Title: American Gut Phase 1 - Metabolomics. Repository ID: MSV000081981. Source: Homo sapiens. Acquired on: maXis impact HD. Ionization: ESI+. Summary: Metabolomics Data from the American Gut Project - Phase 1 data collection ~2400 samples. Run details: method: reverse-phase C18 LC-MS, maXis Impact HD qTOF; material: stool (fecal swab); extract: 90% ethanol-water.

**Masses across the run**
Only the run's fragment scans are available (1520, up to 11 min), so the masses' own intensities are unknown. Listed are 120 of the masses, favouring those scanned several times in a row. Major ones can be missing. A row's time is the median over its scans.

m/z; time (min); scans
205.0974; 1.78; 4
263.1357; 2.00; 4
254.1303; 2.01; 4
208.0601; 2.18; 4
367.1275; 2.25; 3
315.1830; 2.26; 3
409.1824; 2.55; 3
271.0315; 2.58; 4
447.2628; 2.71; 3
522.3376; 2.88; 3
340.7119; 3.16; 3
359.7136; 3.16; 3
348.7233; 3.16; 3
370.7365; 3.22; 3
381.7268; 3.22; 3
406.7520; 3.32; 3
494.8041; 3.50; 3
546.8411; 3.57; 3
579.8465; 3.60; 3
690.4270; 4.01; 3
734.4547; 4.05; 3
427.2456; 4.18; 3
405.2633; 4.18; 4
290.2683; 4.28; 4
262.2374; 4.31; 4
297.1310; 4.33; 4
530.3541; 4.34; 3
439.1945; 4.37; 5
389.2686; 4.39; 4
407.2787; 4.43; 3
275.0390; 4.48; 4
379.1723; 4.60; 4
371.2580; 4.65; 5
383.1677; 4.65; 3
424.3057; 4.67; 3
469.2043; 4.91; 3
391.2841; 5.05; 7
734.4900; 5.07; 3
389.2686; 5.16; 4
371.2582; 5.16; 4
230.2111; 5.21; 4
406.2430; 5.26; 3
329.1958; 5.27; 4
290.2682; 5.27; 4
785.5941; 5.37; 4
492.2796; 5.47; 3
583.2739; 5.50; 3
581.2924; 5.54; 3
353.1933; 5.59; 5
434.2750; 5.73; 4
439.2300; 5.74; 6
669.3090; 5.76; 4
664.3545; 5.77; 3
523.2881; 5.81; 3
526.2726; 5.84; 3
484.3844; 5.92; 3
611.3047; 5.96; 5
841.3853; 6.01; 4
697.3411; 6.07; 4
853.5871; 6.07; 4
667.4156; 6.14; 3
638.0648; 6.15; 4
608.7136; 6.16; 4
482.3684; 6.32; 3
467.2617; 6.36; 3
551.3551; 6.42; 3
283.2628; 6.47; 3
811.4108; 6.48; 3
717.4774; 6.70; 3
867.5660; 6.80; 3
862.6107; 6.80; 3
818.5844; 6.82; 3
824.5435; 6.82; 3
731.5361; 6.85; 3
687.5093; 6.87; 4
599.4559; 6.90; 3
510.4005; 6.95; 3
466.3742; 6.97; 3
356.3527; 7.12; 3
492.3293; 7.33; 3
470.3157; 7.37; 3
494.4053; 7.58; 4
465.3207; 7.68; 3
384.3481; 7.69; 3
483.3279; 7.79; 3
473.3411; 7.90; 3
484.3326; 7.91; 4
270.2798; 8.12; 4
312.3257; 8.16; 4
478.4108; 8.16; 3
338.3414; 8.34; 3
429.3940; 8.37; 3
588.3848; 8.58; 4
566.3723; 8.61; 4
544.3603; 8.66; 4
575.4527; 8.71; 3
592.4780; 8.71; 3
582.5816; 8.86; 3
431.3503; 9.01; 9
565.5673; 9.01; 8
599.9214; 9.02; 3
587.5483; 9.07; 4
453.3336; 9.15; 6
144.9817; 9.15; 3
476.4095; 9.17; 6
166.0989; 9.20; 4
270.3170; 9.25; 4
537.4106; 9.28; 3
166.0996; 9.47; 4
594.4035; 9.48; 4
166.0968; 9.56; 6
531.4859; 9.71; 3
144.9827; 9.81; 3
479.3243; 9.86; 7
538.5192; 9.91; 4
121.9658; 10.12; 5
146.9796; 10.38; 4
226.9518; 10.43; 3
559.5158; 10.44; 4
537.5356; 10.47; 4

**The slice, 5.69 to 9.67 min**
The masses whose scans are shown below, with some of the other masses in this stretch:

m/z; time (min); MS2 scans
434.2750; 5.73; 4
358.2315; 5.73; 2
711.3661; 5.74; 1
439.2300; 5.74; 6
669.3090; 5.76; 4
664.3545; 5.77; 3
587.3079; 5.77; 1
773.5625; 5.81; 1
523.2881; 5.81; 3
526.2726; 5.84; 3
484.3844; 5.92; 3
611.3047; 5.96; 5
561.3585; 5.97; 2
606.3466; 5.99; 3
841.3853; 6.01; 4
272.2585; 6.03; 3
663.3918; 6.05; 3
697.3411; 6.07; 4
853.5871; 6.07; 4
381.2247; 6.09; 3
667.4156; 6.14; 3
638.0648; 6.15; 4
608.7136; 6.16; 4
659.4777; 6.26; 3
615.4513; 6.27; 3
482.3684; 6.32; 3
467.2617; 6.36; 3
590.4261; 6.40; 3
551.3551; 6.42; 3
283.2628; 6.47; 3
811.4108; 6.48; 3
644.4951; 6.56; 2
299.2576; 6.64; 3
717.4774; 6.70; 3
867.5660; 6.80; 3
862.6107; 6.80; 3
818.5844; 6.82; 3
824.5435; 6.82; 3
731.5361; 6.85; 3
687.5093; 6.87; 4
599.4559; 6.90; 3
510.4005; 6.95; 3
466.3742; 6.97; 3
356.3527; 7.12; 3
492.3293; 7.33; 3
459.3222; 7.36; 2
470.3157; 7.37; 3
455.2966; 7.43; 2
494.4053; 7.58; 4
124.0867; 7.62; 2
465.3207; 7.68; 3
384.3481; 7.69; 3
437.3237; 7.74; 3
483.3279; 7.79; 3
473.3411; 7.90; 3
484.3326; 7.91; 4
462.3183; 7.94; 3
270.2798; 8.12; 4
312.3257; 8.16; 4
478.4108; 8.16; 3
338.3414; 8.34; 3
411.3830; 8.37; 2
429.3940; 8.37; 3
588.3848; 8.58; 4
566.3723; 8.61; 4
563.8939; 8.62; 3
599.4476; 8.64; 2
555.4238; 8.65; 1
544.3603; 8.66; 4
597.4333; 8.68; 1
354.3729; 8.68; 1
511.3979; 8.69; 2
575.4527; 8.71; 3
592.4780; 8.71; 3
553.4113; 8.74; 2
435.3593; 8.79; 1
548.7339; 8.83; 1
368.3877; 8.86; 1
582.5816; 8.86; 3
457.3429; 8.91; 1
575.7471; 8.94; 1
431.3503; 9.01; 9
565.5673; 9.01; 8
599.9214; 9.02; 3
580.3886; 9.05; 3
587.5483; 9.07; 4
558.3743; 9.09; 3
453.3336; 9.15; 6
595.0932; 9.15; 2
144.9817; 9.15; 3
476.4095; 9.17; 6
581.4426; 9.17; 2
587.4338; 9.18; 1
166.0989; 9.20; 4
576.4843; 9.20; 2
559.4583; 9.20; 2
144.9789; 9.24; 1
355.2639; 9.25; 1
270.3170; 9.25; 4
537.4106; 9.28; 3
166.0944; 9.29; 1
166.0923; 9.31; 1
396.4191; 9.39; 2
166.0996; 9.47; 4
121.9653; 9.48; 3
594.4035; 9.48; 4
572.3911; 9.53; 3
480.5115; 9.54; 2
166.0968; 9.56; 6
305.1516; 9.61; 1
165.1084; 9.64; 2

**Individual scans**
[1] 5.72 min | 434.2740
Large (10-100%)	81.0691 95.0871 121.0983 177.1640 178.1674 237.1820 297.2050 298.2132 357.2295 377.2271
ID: Ion formula C21H40NO8+; adduct and structure open. This scan alone may not settle the call.

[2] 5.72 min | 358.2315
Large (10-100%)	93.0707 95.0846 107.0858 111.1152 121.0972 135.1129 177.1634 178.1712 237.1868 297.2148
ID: Tentative composition C21H32N3S+. This scan alone may not settle the call. Confidence 0.79.
Peak formulas, by exact mass:
  177.1634 C13H21+ loss of C8H11N3S
  107.0858 C8H11+
  95.0846 C7H11+
  93.0707 C7H9+
Possible structures for C21H31N3S [M+H]+ (probability):
  CC(C=CC1=C(C)CCCC1(C)C)=CC=CC(C)=CC=NNC(N)=S, p=15%
  something else, p=85%

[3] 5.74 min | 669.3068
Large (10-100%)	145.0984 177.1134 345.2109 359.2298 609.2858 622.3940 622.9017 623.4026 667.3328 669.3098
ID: Tentative composition C31H50NaO14+. This scan alone may not settle the call.

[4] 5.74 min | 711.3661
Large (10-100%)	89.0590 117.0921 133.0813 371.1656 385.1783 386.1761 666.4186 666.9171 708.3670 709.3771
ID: Small ions: 89.0590 C4H9O2+.

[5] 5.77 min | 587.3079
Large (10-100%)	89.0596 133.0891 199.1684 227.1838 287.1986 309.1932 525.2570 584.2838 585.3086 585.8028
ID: Tentative composition C29H47O12+. This scan alone may not settle the call. Some main peaks are unassigned, so the spectrum may be mixed.

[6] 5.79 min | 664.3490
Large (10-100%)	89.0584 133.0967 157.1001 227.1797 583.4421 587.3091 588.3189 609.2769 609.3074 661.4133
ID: Small ions: 133.0967 C5H13N2O2+.

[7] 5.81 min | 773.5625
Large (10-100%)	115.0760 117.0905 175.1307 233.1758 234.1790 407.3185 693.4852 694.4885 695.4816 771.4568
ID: Tentative composition C39H81O14+. This scan alone may not settle the call.

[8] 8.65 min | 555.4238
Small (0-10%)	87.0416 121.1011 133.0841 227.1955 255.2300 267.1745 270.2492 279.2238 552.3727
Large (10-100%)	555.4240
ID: Tentative composition C30H60NaO7+. This scan alone may not settle the call.

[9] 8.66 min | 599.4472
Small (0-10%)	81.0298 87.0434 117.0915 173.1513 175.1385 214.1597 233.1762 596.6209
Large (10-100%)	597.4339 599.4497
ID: Tentative composition C32H64NaO8+. This ion alone may not settle the call.

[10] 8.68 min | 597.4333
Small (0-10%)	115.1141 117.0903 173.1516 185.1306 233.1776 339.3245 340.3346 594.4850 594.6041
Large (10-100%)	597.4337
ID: Tentative composition C32H62NaO8+. This ion alone may not settle the call.

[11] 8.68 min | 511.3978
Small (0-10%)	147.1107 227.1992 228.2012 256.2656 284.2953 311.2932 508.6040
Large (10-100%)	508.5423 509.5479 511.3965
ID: Tentative composition C28H56NaO6+. This scan alone may not settle the call.

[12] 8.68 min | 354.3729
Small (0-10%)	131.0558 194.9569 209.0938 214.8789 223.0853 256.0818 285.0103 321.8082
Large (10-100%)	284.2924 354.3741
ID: Ion formula C23H48NO+; adduct and structure open. This scan alone may not settle the call.

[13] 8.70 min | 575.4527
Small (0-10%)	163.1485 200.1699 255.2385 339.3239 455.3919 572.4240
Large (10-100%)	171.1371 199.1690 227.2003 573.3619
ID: Tentatively CCCCCCCCCCCC(=O)OCCOCCOCCOCCOCCOC(=O)CCCCCCCCC or a related isomer (C32H62O8, [M+H]+). Confidence 0.68. Likely class: Glycerolipids.
Peak formulas, by exact mass:
  339.3239 C22H43O2+
  227.2003 C14H27O2+
  199.1690 C12H23O2+
  171.1371 C10H19O2+
  163.1485 C12H19+

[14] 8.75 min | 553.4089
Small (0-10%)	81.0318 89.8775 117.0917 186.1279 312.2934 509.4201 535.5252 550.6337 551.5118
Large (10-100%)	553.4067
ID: Tentative composition C30H58NaO7+. This scan alone may not settle the call.

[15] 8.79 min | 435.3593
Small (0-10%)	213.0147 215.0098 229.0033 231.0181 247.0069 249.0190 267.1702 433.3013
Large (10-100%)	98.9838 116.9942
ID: Ion formula C24H52O4P+; adduct and structure open. This scan alone may not settle the call. Confidence 0.93.
Peak formulas, by exact mass:
  98.9838 H4O4P+
Possible structures for C24H51O4P [M+H]+ (probability):
  Tris(2-ethylhexyl)phosphate, CCCCC(CC)COP(=O)(OCC(CC)CCCC)OCC(CC)CCCC, p=21%
  didodecyl hydrogen phosphate, CCCCCCCCCCCCOP(=O)(O)OCCCCCCCCCCCC, p=10%
  trioctyl phosphate, CCCCCCCCOP(=O)(OCCCCCCCC)OCCCCCCCC, p=3%
  something else, p=66%

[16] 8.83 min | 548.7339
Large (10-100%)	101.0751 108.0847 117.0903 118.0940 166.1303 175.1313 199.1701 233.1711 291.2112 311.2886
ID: Unknown.

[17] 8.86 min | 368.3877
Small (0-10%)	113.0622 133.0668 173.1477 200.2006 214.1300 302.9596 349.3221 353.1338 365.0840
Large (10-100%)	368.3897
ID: Tentative composition C24H50NO+. This scan alone may not settle the call.

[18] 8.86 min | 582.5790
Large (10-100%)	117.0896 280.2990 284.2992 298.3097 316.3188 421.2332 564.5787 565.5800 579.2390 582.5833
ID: Tentative composition C37H76NO3+. This scan alone may not settle the call.

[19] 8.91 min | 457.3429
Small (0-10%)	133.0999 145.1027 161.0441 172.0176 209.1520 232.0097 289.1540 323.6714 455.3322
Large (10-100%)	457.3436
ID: Tentative composition C28H45N2O3+. This scan alone may not settle the call.

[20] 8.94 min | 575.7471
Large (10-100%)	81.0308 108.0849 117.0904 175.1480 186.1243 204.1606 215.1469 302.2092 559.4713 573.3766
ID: Small ions: 117.0904 C6H13O2+.

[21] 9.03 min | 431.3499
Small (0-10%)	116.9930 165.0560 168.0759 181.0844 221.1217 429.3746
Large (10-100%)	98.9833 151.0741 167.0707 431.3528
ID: Tentative composition C28H47O3+. This scan alone may not settle the call.

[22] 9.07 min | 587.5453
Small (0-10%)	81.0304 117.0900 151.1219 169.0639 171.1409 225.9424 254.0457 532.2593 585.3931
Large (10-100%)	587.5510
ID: Tentative composition C36H72N2NaO2+. This ion alone may not settle the call.

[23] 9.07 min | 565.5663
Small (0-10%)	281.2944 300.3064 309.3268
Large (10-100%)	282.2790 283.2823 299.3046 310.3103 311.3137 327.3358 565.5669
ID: [M+H]+ of C36H72N2O2; probably N-[2-(hexadecanoylamino)ethyl]octadecanamide, CCCCCCCCCCCCCCCCCC(=O)NCCNC(=O)CCCCCCCCCCCCCCC or a near isomer. Confidence 0.73.
Peak formulas, by exact mass:
  565.5669 C36H73N2O2+ (precursor)
  327.3358 C20H43N2O+
  310.3103 C20H40NO+
  309.3268 C20H41N2+
  299.3046 C18H39N2O+
  282.2790 C18H36NO+
  281.2944 C18H37N2+

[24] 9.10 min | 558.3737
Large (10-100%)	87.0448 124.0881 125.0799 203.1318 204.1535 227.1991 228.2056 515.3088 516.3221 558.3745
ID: No confident match or formula.

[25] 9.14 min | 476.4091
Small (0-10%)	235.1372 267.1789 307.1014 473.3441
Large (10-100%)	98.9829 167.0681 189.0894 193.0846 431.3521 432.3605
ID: Tentative composition C30H54NO3+. Some main peaks are unassigned, so the spectrum may be mixed.

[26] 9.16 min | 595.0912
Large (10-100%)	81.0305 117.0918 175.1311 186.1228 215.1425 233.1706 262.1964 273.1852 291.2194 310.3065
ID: No confident match or formula.

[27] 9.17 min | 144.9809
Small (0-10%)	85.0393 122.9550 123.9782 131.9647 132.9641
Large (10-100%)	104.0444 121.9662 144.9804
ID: Reads as inorganic or metal-containing ion. This scan alone may not settle the call. Confidence 0.70.

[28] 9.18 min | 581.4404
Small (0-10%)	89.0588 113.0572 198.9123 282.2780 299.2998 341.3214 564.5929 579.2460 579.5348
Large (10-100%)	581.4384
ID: Tentative composition C32H62NaO7+. This ion alone may not settle the call.

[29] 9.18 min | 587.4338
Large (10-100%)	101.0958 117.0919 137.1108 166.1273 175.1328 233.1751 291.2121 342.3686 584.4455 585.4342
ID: Small ions: 101.0958 C6H13O+.

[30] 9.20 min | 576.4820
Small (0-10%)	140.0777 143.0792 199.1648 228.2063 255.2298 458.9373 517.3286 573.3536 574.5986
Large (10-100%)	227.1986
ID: Tentative composition C32H66NO7+. This scan alone may not settle the call.

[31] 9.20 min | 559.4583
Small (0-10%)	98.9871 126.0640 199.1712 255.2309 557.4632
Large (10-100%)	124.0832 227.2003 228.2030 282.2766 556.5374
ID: Tentative composition C32H63O7+. This scan alone may not settle the call. Confidence 0.89.
Peak formulas, by exact mass:
  255.2309 C16H31O2+
  227.2003 C14H27O2+
Possible structures for C32H62O7 [M+H]+ (probability):
  CCCCCCCCCCCC(=O)OCCOCCOCCOCCOC(=O)CCCCCCCCCCC, p=12%
  something else, p=88%

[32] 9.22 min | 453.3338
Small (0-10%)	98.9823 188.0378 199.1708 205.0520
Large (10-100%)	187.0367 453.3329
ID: Tentative composition C30H45O3+. This scan alone may not settle the call.

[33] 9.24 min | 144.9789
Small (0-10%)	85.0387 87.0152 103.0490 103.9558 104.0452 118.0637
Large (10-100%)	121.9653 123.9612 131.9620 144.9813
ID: Reads as inorganic or metal-containing ion. Confidence 0.80.

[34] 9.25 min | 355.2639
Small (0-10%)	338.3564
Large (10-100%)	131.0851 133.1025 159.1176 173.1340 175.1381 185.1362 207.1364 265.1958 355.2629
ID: Ion formula C24H35O2+; adduct and structure open. This scan alone may not settle the call.

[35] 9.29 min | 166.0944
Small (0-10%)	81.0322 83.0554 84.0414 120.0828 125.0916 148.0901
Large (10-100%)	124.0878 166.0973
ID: Likely formula C10H12O2 ([M+H]+, ion C10H13O2+). The selected precursor is its M+1 isotope peak. Confidence 0.80.

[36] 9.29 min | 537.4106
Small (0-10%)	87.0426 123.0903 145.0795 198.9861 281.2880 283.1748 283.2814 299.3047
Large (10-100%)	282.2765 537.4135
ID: Tentative composition C30H58NaO6+. This ion alone may not settle the call.

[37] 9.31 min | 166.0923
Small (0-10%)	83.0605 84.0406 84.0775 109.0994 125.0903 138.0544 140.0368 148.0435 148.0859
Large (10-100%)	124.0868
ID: Not annotated.

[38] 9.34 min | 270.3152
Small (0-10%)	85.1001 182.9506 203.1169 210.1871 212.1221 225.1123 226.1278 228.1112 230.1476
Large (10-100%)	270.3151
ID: Tentative composition C18H40N+.

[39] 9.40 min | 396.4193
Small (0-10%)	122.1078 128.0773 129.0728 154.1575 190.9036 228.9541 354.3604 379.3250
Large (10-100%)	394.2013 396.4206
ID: Tentative composition C26H54NO+. This scan alone may not settle the call.

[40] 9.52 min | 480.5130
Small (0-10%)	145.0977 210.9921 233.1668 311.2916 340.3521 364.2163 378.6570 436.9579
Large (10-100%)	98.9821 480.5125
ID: Tentative composition C32H66NO+. This scan alone may not settle the call.

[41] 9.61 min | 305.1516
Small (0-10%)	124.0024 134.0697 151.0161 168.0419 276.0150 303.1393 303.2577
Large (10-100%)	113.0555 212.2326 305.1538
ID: Tentative composition C16H22ClN4+. This scan alone may not settle the call.

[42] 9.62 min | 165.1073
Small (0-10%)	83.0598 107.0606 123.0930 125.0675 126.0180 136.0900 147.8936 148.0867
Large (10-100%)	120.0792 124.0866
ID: Not annotated.

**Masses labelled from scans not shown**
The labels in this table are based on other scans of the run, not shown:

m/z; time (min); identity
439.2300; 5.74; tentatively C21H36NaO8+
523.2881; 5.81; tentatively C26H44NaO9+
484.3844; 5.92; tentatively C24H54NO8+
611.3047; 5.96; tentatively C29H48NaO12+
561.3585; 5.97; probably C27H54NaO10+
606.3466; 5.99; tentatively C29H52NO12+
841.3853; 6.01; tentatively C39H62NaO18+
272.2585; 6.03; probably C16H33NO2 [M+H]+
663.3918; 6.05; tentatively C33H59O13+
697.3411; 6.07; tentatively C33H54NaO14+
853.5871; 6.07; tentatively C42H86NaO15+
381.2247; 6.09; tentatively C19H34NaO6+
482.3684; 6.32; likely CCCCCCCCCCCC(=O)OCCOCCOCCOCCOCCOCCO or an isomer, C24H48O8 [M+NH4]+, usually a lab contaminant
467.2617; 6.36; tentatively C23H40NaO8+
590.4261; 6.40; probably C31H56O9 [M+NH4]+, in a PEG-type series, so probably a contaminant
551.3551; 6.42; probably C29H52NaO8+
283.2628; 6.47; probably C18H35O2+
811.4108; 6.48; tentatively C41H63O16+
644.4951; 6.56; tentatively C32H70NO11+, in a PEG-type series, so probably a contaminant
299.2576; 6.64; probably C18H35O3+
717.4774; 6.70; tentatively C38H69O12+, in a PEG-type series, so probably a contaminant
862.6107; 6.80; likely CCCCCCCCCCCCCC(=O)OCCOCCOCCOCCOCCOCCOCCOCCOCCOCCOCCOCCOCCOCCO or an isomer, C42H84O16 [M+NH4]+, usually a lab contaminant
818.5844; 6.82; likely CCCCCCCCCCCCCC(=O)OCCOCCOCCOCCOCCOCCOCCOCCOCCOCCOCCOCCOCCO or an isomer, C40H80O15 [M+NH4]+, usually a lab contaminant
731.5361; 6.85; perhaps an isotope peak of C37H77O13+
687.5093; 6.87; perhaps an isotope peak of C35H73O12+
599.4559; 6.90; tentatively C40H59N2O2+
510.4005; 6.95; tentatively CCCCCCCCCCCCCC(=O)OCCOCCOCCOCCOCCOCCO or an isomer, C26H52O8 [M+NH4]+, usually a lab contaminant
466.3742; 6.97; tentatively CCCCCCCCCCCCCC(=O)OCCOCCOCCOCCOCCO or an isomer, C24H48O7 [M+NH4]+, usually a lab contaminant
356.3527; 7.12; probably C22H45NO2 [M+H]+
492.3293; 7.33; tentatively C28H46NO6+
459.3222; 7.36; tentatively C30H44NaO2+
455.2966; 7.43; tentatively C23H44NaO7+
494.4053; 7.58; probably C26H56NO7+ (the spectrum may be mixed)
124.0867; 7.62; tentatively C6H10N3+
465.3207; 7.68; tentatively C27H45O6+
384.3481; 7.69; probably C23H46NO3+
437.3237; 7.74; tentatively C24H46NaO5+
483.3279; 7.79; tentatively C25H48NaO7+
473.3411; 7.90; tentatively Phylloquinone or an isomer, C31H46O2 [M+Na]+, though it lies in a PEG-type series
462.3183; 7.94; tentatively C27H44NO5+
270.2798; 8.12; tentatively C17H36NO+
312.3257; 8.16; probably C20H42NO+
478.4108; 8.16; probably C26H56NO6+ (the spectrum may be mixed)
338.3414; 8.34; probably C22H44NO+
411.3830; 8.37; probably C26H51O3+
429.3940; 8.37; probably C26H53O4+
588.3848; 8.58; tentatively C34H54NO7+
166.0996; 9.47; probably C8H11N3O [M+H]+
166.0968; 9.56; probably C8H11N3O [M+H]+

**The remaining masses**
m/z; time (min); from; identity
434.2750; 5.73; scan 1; probably C21H40NO8+
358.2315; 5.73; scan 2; tentatively C21H32N3S+
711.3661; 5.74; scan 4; unlabelled
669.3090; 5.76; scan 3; tentatively C31H50NaO14+
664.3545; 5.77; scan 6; unlabelled
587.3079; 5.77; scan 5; tentatively C29H47O12+ (the spectrum may be mixed)
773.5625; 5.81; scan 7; tentatively C39H81O14+
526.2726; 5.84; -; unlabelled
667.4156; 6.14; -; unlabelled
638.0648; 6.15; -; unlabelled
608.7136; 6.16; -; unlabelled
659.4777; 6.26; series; likely a PEG-type polymer or detergent, in a series with steps of C2H4O
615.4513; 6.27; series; likely a PEG-type polymer or detergent, in a series with steps of C2H4O
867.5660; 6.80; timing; probably [M+Na]+ of the molecule that gives 862.6107 (C42H84O16), usually a lab contaminant
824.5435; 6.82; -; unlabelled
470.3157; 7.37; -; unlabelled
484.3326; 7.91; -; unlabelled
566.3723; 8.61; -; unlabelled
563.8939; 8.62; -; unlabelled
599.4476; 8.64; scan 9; tentatively C32H64NaO8+
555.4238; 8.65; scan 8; tentatively C30H60NaO7+
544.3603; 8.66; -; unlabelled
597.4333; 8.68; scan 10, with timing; probably [M+Na]+ of the molecule that gives 575.4527 (C32H62O8), usually a lab contaminant
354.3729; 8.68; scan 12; probably C23H48NO+
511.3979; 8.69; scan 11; tentatively C28H56NaO6+
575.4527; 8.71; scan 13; tentatively CCCCCCCCCCCC(=O)OCCOCCOCCOCCOCCOC(=O)CCCCCCCCC or an isomer, C32H62O8 [M+H]+, usually a lab contaminant
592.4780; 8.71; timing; probably [M+NH4]+ of the molecule that gives 575.4527 (C32H62O8), usually a lab contaminant
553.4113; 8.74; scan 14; tentatively C30H58NaO7+
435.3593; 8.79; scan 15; probably C24H52O4P+
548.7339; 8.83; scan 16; unlabelled
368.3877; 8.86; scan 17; tentatively C24H50NO+
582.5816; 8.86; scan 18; tentatively C37H76NO3+
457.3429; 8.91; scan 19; tentatively C28H45N2O3+
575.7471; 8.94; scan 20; unlabelled
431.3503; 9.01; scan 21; tentatively C28H47O3+
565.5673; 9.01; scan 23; likely N-[2-(hexadecanoylamino)ethyl]octadecanamide or an isomer, C36H72N2O2 [M+H]+, usually a lab contaminant
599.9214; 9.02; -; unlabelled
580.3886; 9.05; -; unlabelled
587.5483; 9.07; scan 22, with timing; probably [M+Na]+ of the molecule that gives 565.5673 (likely N-[2-(hexadecanoylamino)ethyl]octadecanamide or an isomer), usually a lab contaminant
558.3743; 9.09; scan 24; unlabelled
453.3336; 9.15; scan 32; tentatively C30H45O3+
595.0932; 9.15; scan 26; unlabelled
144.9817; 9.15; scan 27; probably an inorganic or metal-containing ion
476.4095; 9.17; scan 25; tentatively C30H54NO3+ (the spectrum may be mixed)
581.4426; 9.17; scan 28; tentatively C32H62NaO7+
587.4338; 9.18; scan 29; unlabelled
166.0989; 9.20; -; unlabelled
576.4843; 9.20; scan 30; tentatively C32H66NO7+
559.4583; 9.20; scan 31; tentatively C32H63O7+
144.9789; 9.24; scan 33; probably an inorganic or metal-containing ion
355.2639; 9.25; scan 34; probably C24H35O2+
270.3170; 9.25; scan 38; tentatively C18H40N+
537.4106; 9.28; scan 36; tentatively C30H58NaO6+
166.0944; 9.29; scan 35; perhaps an isotope peak of C10H13O2+
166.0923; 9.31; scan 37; unlabelled
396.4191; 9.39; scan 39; tentatively C26H54NO+
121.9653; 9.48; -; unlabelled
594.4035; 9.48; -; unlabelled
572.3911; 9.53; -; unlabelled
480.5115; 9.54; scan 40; tentatively C32H66NO+
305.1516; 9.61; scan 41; tentatively C16H22ClN4+
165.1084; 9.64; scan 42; unlabelled

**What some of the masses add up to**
- At 6.80 min, 2 masses probably come from one molecule, likely CCCCCCCCCCCCCC(=O)OCCOCCOCCOCCOCCOCCOCCOCCOCCOCCOCCOCCOCCOCCO or an isomer (C42H84O16), usually a lab contaminant: 862.6107 [M+NH4]+ and 867.5660 [M+Na]+.
- At 8.71 min, 3 masses probably come from one molecule, tentatively CCCCCCCCCCCC(=O)OCCOCCOCCOCCOCCOC(=O)CCCCCCCCC or an isomer (C32H62O8), usually a lab contaminant: 575.4527 [M+H]+, 597.4333 [M+Na]+ and 592.4780 [M+NH4]+.
- At 9.01 min, 2 masses probably come from one molecule, likely N-[2-(hexadecanoylamino)ethyl]octadecanamide or an isomer (C36H72N2O2), usually a lab contaminant: 565.5673 [M+H]+ and 587.5483 [M+Na]+.